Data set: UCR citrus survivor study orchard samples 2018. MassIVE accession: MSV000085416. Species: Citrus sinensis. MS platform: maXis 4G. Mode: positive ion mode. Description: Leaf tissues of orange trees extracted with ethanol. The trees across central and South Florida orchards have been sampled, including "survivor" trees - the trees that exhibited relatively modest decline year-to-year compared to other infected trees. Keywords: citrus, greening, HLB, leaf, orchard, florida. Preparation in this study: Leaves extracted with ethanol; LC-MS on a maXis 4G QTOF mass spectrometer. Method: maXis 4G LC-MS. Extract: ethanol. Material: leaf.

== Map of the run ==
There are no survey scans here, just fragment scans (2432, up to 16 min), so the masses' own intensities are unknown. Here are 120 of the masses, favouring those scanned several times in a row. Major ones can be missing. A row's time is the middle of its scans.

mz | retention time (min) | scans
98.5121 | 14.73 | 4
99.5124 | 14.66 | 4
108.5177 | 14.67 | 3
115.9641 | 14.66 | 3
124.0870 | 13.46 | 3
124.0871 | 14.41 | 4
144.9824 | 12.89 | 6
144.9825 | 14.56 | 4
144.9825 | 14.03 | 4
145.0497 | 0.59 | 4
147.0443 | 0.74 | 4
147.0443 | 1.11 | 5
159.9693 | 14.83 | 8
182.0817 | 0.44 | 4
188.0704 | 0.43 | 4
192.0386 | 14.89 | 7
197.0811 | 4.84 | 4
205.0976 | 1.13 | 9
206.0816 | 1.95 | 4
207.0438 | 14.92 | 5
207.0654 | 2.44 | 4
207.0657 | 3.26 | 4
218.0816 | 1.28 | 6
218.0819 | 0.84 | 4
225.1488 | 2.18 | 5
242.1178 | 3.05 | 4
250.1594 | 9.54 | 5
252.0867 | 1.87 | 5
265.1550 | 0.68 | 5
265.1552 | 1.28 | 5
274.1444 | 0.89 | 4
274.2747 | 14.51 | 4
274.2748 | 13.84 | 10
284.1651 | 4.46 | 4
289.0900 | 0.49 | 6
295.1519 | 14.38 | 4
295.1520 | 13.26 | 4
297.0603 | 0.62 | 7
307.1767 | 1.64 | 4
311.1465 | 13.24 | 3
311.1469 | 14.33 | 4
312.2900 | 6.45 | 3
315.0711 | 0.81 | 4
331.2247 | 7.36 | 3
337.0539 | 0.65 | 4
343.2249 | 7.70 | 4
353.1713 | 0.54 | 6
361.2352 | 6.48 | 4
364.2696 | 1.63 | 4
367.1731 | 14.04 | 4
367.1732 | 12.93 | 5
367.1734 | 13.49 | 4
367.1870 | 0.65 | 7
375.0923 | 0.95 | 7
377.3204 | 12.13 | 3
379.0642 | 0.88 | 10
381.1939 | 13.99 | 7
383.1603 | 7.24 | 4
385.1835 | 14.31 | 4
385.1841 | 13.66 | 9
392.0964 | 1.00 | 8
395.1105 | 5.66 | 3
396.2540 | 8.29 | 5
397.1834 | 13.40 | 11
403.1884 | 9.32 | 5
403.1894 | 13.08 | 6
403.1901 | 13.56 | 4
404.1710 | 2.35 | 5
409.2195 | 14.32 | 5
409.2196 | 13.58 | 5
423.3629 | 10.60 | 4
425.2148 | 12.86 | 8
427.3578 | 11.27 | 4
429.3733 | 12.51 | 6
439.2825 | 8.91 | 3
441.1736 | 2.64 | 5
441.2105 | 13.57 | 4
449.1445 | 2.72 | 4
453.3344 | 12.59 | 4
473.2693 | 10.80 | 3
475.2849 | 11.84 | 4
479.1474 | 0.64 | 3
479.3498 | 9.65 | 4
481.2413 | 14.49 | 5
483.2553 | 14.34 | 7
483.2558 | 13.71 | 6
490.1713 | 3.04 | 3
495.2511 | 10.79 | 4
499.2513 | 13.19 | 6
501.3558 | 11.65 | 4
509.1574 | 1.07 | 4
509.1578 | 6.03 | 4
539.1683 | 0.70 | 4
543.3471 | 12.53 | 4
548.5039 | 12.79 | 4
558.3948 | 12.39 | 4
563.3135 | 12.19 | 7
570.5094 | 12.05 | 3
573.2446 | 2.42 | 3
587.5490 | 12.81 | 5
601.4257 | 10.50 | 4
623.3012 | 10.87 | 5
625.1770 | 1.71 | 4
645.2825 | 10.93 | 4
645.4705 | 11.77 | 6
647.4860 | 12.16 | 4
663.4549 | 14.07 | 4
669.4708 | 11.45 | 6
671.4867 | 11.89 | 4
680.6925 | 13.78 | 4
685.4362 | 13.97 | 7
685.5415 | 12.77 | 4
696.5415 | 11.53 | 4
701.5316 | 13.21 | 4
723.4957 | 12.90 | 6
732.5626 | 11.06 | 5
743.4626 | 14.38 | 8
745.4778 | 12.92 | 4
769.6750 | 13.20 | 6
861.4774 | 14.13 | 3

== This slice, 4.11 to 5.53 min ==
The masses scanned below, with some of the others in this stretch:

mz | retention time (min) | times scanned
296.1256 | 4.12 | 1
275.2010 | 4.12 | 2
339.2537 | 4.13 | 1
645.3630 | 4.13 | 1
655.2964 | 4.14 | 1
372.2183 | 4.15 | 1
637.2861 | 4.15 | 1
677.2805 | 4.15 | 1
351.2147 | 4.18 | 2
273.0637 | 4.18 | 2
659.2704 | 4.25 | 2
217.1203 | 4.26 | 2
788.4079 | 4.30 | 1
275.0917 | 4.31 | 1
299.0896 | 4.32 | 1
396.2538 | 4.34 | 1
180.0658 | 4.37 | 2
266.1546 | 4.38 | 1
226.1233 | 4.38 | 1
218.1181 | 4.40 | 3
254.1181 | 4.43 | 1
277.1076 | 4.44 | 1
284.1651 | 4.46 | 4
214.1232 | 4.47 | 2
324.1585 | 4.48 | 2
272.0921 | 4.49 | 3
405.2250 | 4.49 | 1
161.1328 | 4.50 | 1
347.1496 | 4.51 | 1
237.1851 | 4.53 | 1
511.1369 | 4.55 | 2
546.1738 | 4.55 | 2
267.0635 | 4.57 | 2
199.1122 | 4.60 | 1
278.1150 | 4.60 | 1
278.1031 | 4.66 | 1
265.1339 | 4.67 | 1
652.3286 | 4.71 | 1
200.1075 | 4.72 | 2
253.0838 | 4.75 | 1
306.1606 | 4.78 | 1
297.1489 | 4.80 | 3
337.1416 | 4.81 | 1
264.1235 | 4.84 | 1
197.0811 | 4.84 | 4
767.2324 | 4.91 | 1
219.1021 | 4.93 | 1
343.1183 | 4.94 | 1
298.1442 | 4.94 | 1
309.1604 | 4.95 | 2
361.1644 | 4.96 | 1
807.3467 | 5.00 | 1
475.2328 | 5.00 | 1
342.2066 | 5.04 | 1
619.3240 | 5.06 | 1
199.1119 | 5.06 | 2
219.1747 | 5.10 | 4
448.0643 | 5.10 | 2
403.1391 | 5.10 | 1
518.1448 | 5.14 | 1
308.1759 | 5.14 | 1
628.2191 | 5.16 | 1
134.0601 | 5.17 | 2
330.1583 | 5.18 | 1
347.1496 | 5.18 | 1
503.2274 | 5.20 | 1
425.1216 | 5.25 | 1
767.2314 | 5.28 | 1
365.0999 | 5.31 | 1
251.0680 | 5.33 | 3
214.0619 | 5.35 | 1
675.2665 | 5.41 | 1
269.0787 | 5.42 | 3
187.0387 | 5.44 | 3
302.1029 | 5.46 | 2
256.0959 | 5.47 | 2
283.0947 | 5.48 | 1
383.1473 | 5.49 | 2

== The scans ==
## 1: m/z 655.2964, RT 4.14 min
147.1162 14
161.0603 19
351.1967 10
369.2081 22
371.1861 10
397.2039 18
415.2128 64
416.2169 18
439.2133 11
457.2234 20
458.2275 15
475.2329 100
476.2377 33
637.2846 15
Losses from the precursor: H2O to 637.2846, C6H12O6 to 475.2329.

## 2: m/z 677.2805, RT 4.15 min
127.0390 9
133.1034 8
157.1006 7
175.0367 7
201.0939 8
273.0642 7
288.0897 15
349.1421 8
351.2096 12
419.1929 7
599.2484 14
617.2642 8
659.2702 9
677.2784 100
Ion C33H40F3N4O8+; neutral C33H39F3N4O8, RDBE 15; structure open.
Assigned peaks: m/z 127.0390 C6H7O3+; m/z 133.1034 C7H14FO+; m/z 157.1006 C12H13+; m/z 288.0897 C9H16F2NO7+; m/z 351.2096 C16H29F2N2O4+; m/z 599.2484 C31H34F3N4O5+ loss of C2H6O3; m/z 659.2702 C33H38F3N4O7+ loss of H2O; m/z 677.2784 C33H40F3N4O8+ precursor

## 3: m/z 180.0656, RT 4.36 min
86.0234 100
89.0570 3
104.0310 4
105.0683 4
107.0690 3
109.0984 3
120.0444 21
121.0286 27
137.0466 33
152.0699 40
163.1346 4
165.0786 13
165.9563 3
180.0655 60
Composition C9H10NO3+; not identified further. (p = 0.96).
Assigned peaks: m/z 86.0234 C3H4NO2+ loss of C6H6O; m/z 120.0444 C7H6NO+ loss of C2H4O2; m/z 121.0286 C7H5O2+ loss of C2H5NO; m/z 137.0466 C7H7NO2+•; m/z 152.0699 C8H10NO2+ loss of CO; m/z 180.0655 C9H10NO3+ precursor

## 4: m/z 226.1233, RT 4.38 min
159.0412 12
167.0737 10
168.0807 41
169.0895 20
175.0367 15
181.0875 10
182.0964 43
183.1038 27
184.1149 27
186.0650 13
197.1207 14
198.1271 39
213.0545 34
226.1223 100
Composition C15H16NO+; not identified further.

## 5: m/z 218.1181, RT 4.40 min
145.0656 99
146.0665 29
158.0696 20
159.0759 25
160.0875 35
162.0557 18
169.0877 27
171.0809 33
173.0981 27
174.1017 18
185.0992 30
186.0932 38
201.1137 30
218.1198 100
Losses from the precursor: C4H8 to 162.0557. Low-mass fragments fit 160.0875 C9H10N3+.

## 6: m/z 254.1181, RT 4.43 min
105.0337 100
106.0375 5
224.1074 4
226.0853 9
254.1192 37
Composition C16H16NO2+; not identified further. (p = 0.98).
Assigned peaks: m/z 105.0337 C7H5O+; m/z 224.1074 C15H14NO+ loss of CH2O; m/z 254.1192 C16H16NO2+ precursor

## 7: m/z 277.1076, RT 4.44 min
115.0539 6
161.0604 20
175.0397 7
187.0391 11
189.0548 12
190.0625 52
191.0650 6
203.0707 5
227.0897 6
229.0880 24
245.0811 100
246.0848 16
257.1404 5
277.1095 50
C15H17O5+; most likely C15H16O5 as [M+H]+. No structure assigned. (p = 0.96).
Assigned peaks: m/z 115.0539 C9H7+; m/z 161.0604 C10H9O2+; m/z 175.0397 C10H7O3+; m/z 187.0391 C11H7O3+ loss of C4H10O2; m/z 189.0548 C11H9O3+ loss of C4H8O2; m/z 190.0625 C11H10O3+•; m/z 203.0707 C12H11O3+ loss of C3H6O2; m/z 245.0811 C14H13O4+ loss of CH4O; m/z 277.1095 C15H17O5+ precursor

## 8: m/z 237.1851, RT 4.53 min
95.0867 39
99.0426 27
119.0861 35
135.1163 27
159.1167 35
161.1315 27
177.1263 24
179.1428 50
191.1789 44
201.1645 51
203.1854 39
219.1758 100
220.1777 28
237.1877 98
Losses from the precursor: 2 H2O to 201.1645, CH2O2 to 191.1789. Low-mass fragments fit 119.0861 C9H11+.

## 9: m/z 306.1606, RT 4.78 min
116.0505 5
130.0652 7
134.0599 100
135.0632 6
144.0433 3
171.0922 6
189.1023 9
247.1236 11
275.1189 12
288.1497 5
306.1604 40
C19H20N3O+; most likely C19H19N3O as [M+H]+. No structure assigned. (p = 1.00).
Assigned peaks: m/z 116.0505 C8H6N+; m/z 130.0652 C9H8N+; m/z 134.0599 C8H8NO+; m/z 171.0922 C11H11N2+; m/z 189.1023 C11H13N2O+; m/z 247.1236 C17H15N2+ loss of C2H5NO; m/z 275.1189 C18H15N2O+ loss of CH5N; m/z 288.1497 C19H18N3+ loss of H2O; m/z 306.1604 C19H20N3O+ precursor

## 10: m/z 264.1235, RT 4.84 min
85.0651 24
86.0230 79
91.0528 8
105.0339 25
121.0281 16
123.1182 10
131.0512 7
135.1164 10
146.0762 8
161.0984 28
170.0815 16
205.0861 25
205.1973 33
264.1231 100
C14H18NO4+; most likely C14H17NO4 as [M+H]+. No structure assigned. (p = 0.71).
Assigned peaks: m/z 85.0651 C5H9O+; m/z 86.0230 C3H4NO2+; m/z 105.0339 C7H5O+; m/z 121.0281 C7H5O2+; m/z 135.1164 C10H15+; m/z 170.0815 C8H12NO3+ loss of C6H6O; m/z 205.0861 C12H13O3+ loss of C2H5NO; m/z 264.1231 C14H18NO4+ precursor

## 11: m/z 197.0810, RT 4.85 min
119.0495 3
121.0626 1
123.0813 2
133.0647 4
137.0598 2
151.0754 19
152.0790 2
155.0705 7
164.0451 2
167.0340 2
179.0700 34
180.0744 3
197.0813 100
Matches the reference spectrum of Xanthoxylin. Formula C10H12O4, ion [M+H]+, structure COc1cc(O)c(C(C)=O)c(OC)c1.
Assigned peaks: m/z 119.0495 C8H7O+ loss of C2H6O3; m/z 123.0813 C8H11O+ loss of C2H2O3; m/z 133.0647 C9H9O+ loss of CH2O2 + H2O; m/z 137.0598 C8H9O2+ loss of C2H4O2; m/z 151.0754 C9H11O2+ loss of CH2O2; m/z 155.0705 C8H11O3+ loss of C2H2O; m/z 179.0700 C10H11O3+ loss of H2O; m/z 197.0813 C10H13O4+ precursor

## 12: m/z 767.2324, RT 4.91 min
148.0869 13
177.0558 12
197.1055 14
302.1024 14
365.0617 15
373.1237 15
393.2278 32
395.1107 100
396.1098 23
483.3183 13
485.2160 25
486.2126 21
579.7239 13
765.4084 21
Ion formula probably C40H40NaO14+.

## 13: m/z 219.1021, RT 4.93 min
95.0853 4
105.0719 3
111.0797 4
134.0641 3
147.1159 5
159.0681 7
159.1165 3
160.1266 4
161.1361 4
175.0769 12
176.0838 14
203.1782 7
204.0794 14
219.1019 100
Ion formula probably C13H15O3+. A better scan would help confirm this.

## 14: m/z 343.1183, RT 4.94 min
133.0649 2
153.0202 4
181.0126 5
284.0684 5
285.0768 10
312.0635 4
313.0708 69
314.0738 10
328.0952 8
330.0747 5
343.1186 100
Tentative: 6-Demethoxytangeretin (C19H18O6, [M+H]+), COc1ccc(-c2cc(=O)c3c(OC)cc(OC)c(OC)c3o2)cc1, or a close isomer.
Assigned peaks: m/z 133.0649 C9H9O+; m/z 181.0126 C8H5O5+; m/z 285.0768 C16H13O5+ loss of C3H6O; m/z 313.0708 C17H13O6+ loss of C2H6; m/z 328.0952 C18H16O6+•; m/z 343.1186 C19H19O6+ precursor

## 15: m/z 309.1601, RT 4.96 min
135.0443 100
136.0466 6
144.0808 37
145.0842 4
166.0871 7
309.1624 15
C19H21N2O2+; most likely C19H20N2O2 as [M+H]+. No structure assigned. (p = 0.97).
Assigned peaks: m/z 135.0443 C8H7O2+; m/z 144.0808 C10H10N+; m/z 166.0871 C9H12NO2+; m/z 309.1624 C19H21N2O2+ precursor

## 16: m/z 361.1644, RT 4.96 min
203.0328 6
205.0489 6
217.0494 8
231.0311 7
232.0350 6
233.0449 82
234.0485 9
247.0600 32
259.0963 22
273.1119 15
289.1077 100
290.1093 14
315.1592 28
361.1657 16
C20H25O6+; most likely C20H24O6 as [M+H]+. No structure assigned. (p = 0.96).
Assigned peaks: m/z 205.0489 C11H9O4+; m/z 217.0494 C12H9O4+; m/z 233.0449 C12H9O5+; m/z 247.0600 C13H11O5+; m/z 259.0963 C15H15O4+; m/z 273.1119 C16H17O4+ loss of C4H8O2; m/z 289.1077 C16H17O5+ loss of C4H8O; m/z 315.1592 C19H23O4+ loss of CH2O2; m/z 361.1657 C20H25O6+ precursor

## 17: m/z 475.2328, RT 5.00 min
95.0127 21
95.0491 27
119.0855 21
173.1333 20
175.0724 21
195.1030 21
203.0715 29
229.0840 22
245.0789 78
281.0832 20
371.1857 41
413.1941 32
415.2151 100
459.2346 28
Ion formula probably C26H35O8+. A better scan would help confirm this.

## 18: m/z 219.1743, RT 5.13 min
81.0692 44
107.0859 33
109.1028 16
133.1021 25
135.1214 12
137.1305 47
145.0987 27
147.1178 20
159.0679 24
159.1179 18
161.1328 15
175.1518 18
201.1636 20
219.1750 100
Composition C15H23O+; not identified further.

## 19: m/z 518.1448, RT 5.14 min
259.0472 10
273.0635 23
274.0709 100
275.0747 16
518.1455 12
Composition C28H24NO9+; not identified further. (p = 0.98). Class: Quinolines and derivatives.
Assigned peaks: m/z 273.0635 C14H11NO5+•; m/z 274.0709 C14H12NO5+; m/z 518.1455 C28H24NO9+ precursor

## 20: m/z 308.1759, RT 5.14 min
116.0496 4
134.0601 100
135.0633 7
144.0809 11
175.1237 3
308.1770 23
[M+H]+ of C19H21N3O, probably Evodiamide, CNc1ccccc1C(=O)N(C)CCc1c[nH]c2ccccc12. (p = 0.74).
Assigned peaks: m/z 134.0601 C8H8NO+ from *C(=O)c1ccccc1NC; m/z 144.0809 C10H10N+ from *CCc1c[nH]c2ccccc12; m/z 308.1770 C19H22N3O+ precursor
Candidates for C19H21N3O [M+H]+, with the chance of each: Evodiamide, CNc1ccccc1C(=O)N(C)CCc1c[nH]c2ccccc12 (0.74); none of these (0.26)

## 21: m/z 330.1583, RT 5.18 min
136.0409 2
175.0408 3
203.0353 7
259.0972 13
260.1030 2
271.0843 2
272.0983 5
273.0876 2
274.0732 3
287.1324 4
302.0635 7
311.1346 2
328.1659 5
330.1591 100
Elutes with scan 20, and the two masses fit one molecule, C19H21N3O, as [M+H]+ there and [M+Na]+ here. The ion is then C19H21N3NaO+.

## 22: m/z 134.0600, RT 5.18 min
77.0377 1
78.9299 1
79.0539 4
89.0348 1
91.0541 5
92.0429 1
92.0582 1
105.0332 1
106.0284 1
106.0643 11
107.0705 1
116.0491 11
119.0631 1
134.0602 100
C8H8NO+; most likely C8H7NO as [M+H]+. No structure assigned. A better scan would help confirm this. (p = 0.81).
Assigned peaks: m/z 77.0377 C6H5+ loss of C2H3NO; m/z 79.0539 C6H7+ loss of C2HNO; m/z 91.0541 C7H7+ loss of HNCO; m/z 105.0332 C7H5O+ loss of CH3N; m/z 106.0284 C6H4NO+ loss of C2H4; m/z 106.0643 C7H8N+ loss of CO; m/z 116.0491 C8H6N+ loss of H2O; m/z 134.0602 C8H8NO+ precursor
Candidates for C8H7NO [M+H]+, with the chance of each: Isoindolin-1-one, OC1=NCc2ccccc21 (0.19); none of these (0.81)

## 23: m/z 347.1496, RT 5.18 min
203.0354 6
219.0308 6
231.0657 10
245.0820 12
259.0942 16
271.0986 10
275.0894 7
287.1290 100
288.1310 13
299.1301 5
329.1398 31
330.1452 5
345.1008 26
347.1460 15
Ion formula probably C19H23O6+. This ion alone may not settle the call. (p = 0.69).
Assigned peaks: m/z 231.0657 C13H11O4+; m/z 245.0820 C14H13O4+; m/z 287.1290 C17H19O4+ loss of C2H4O2; m/z 347.1460 C19H23O6+ precursor

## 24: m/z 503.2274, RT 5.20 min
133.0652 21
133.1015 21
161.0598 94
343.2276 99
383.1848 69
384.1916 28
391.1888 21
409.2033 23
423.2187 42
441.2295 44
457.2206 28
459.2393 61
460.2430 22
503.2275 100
C27H35O9+; most likely C27H34O9 as [M+H]+. No structure assigned.

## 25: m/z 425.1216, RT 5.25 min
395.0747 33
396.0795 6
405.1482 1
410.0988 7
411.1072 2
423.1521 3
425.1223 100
[M+Na]+ of C21H22O8, probably Nobiletin, COc1ccc(-c2cc(=O)c3c(OC)c(OC)c(OC)c(OC)c3o2)cc1OC. (p = 0.71).
Assigned peaks: m/z 395.0747 C19H16NaO8+ loss of C2H6; m/z 410.0988 C20H19NaO8+•; m/z 425.1223 C21H22NaO8+ precursor
Candidates for C21H22O8 [M+Na]+, with the chance of each: Nobiletin, COc1ccc(-c2cc(=O)c3c(OC)c(OC)c(OC)c(OC)c3o2)cc1OC (0.71); none of these (0.29)

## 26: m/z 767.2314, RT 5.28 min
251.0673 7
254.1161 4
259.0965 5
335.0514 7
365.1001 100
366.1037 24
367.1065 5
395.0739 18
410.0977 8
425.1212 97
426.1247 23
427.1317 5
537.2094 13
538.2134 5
Composition C40H40NaO14+; not identified further. (p = 0.96).
Assigned peaks: m/z 251.0673 C14H12NaO3+; m/z 259.0965 C15H15O4+; m/z 365.1001 C19H18NaO6+; m/z 395.0739 C19H16NaO8+; m/z 425.1212 C21H22NaO8+; m/z 427.1317 C28H20NaO3+; m/z 537.2094 C28H34NaO9+
Candidates for C20H20O7 [2M+Na]+, with the chance of each: Tangeritin, COc1ccc(-c2cc(=O)c3c(OC)c(OC)c(OC)c(OC)c3o2)cc1 (0.17); none of these (0.83)

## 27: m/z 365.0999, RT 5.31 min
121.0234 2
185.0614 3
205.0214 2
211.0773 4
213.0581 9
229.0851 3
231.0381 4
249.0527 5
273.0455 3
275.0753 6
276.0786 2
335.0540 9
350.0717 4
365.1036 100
No confident match or formula.

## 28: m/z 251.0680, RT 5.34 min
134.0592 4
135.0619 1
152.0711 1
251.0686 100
Ion formula probably C14H12NaO3+. This ion alone may not settle the call.

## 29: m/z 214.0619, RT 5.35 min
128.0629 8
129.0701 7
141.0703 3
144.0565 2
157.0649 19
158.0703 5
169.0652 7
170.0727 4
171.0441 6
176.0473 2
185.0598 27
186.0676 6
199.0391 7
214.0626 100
Losses from the precursor: CO to 186.0676, CO2 to 170.0727. Low-mass fragments fit 141.0703 C11H9+.

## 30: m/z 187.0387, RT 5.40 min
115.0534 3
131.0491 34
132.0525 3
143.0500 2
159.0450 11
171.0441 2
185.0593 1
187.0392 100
Composition C11H7O3+; not identified further. A better scan would help confirm this. (p = 0.90).
Assigned peaks: m/z 115.0534 C9H7+ loss of C2O3; m/z 131.0491 C9H7O+ loss of C2O2; m/z 143.0500 C10H7O+ loss of CO2; m/z 159.0450 C10H7O2+ loss of CO; m/z 187.0392 C11H7O3+ precursor

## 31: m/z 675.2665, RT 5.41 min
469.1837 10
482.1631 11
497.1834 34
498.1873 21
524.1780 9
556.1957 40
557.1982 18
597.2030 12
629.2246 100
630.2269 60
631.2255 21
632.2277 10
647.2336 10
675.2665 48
Losses from the precursor: C2H4 to 647.2336, C2H6O to 629.2246.

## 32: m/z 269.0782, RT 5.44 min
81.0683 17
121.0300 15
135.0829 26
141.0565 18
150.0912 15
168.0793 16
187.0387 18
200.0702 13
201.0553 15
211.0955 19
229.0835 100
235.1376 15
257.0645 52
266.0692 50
Ion formula probably C14H14NaO4+. A better scan would help confirm this. Much of the strong signal is not assigned to this ion.

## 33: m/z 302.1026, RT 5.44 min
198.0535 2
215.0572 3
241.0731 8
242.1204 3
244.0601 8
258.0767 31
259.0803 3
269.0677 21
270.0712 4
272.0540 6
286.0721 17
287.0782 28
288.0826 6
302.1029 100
C16H16NO5+; most likely C16H15NO5 as [M+H]+. No structure assigned. (p = 0.99).
Assigned peaks: m/z 241.0731 C14H11NO3+•; m/z 244.0601 C13H10NO4+ loss of C3H6O; m/z 258.0767 C14H12NO4+ loss of C2H4O; m/z 269.0677 C15H11NO4+•; m/z 286.0721 C15H12NO5+ loss of CH4; m/z 287.0782 C15H13NO5+•; m/z 302.1029 C16H16NO5+ precursor
Candidates for C16H15NO5 [M+H]+, with the chance of each: Citpressine I, COc1cc(O)c2c(=O)c3ccc(O)c(OC)c3n(C)c2c1 (0.22); 1-hydroxy-3,5,6-trimethoxy-10H-acridin-9-one, COc1cc(O)c2c(=O)c3ccc(OC)c(OC)c3[nH]c2c1 (0.04); grandisine I, COc1cc(O)c2c(=O)c3ccc(OC)c(O)c3n(C)c2c1 (0.04); none of these (0.70)

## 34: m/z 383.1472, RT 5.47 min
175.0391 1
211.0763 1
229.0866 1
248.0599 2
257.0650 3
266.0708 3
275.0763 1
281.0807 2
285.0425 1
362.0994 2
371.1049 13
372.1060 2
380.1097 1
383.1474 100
Ion formula probably C20H24NaO6+. A better scan would help confirm this.

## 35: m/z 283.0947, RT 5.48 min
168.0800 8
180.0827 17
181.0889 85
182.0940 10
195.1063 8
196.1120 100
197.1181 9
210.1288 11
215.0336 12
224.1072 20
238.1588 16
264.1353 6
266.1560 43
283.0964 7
Composition C15H16NaO4+; not identified further. A better scan would help confirm this. Much of the strong signal is not assigned to this ion.

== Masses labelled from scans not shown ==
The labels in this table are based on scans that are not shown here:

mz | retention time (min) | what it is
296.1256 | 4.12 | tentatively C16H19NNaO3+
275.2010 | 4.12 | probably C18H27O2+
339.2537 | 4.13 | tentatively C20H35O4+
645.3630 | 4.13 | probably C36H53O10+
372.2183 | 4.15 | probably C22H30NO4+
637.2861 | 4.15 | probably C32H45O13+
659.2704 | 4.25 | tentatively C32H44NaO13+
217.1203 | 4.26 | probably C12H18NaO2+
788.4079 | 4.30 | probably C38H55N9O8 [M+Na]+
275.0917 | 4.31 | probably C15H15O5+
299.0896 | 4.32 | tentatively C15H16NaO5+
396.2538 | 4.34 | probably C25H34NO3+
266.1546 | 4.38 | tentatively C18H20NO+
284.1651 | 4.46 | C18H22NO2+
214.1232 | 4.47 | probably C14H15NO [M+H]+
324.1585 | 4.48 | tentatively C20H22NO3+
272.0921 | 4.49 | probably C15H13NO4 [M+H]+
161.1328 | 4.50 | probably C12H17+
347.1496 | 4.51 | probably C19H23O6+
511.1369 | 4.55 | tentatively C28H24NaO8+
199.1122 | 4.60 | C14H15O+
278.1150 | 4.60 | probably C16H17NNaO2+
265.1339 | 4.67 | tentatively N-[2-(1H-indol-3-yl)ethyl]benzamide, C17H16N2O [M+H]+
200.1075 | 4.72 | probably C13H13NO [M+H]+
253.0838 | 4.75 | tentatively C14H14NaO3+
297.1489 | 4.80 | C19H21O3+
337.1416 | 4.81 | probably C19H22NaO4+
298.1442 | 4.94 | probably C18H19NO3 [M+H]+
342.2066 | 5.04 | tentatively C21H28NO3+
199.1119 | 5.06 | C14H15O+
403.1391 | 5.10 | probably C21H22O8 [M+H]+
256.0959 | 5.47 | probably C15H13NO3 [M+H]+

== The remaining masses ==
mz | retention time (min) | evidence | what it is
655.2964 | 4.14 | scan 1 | not assigned
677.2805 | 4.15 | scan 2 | C33H40F3N4O8+
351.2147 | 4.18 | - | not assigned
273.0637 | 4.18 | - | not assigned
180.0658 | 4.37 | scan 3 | C9H10NO3+
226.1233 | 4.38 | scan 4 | probably C15H16NO+
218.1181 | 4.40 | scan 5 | not assigned
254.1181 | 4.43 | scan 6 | C16H16NO2+
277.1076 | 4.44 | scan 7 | probably C15H16O5 [M+H]+
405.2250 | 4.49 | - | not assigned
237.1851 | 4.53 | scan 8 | not assigned
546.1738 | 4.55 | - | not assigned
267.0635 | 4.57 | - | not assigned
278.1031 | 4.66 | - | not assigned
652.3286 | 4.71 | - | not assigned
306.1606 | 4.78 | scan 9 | probably C19H19N3O [M+H]+
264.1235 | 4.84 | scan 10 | probably C14H17NO4 [M+H]+
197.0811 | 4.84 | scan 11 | putatively Xanthoxylin, C10H12O4 [M+H]+
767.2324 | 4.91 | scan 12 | tentatively C40H40NaO14+
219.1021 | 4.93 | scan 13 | tentatively C13H15O3+
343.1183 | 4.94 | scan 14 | tentatively 6-Demethoxytangeretin or an isomer, C19H18O6 [M+H]+
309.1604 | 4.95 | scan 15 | probably C19H20N2O2 [M+H]+
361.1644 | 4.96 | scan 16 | probably C20H24O6 [M+H]+
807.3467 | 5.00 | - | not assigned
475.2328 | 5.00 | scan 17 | tentatively C26H35O8+
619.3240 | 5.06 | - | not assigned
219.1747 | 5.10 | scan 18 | probably C15H23O+
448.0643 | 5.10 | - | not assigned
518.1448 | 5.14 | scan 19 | C28H24NO9+
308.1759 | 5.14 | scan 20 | likely Evodiamide, C19H21N3O [M+H]+
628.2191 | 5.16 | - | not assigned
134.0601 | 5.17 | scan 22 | probably C8H7NO [M+H]+
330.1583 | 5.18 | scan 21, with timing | probably [M+Na]+ of the molecule that gives 308.1759 (likely Evodiamide)
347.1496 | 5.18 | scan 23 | tentatively C19H23O6+
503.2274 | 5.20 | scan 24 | probably C27H34O9 [M+H]+
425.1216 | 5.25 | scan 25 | likely Nobiletin, C21H22O8 [M+Na]+
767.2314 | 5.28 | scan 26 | C40H40NaO14+
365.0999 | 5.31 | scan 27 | not assigned
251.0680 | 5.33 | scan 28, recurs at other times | tentatively C14H12NaO3+ (perhaps background, or a peak's tail)
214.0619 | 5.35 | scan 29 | not assigned
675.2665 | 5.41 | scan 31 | not assigned
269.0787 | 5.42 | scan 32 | tentatively C14H14NaO4+ (the spectrum may be mixed)
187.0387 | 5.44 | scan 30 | probably C11H7O3+
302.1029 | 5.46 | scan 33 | probably C16H15NO5 [M+H]+
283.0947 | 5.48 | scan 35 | probably C15H16NaO4+ (the spectrum may be mixed)
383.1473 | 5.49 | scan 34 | tentatively C20H24NaO6+

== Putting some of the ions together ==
- At 5.14 min, 2 masses probably come from one molecule, likely Evodiamide (C19H21N3O): 308.1759 [M+H]+ and 330.1583 [M+Na]+.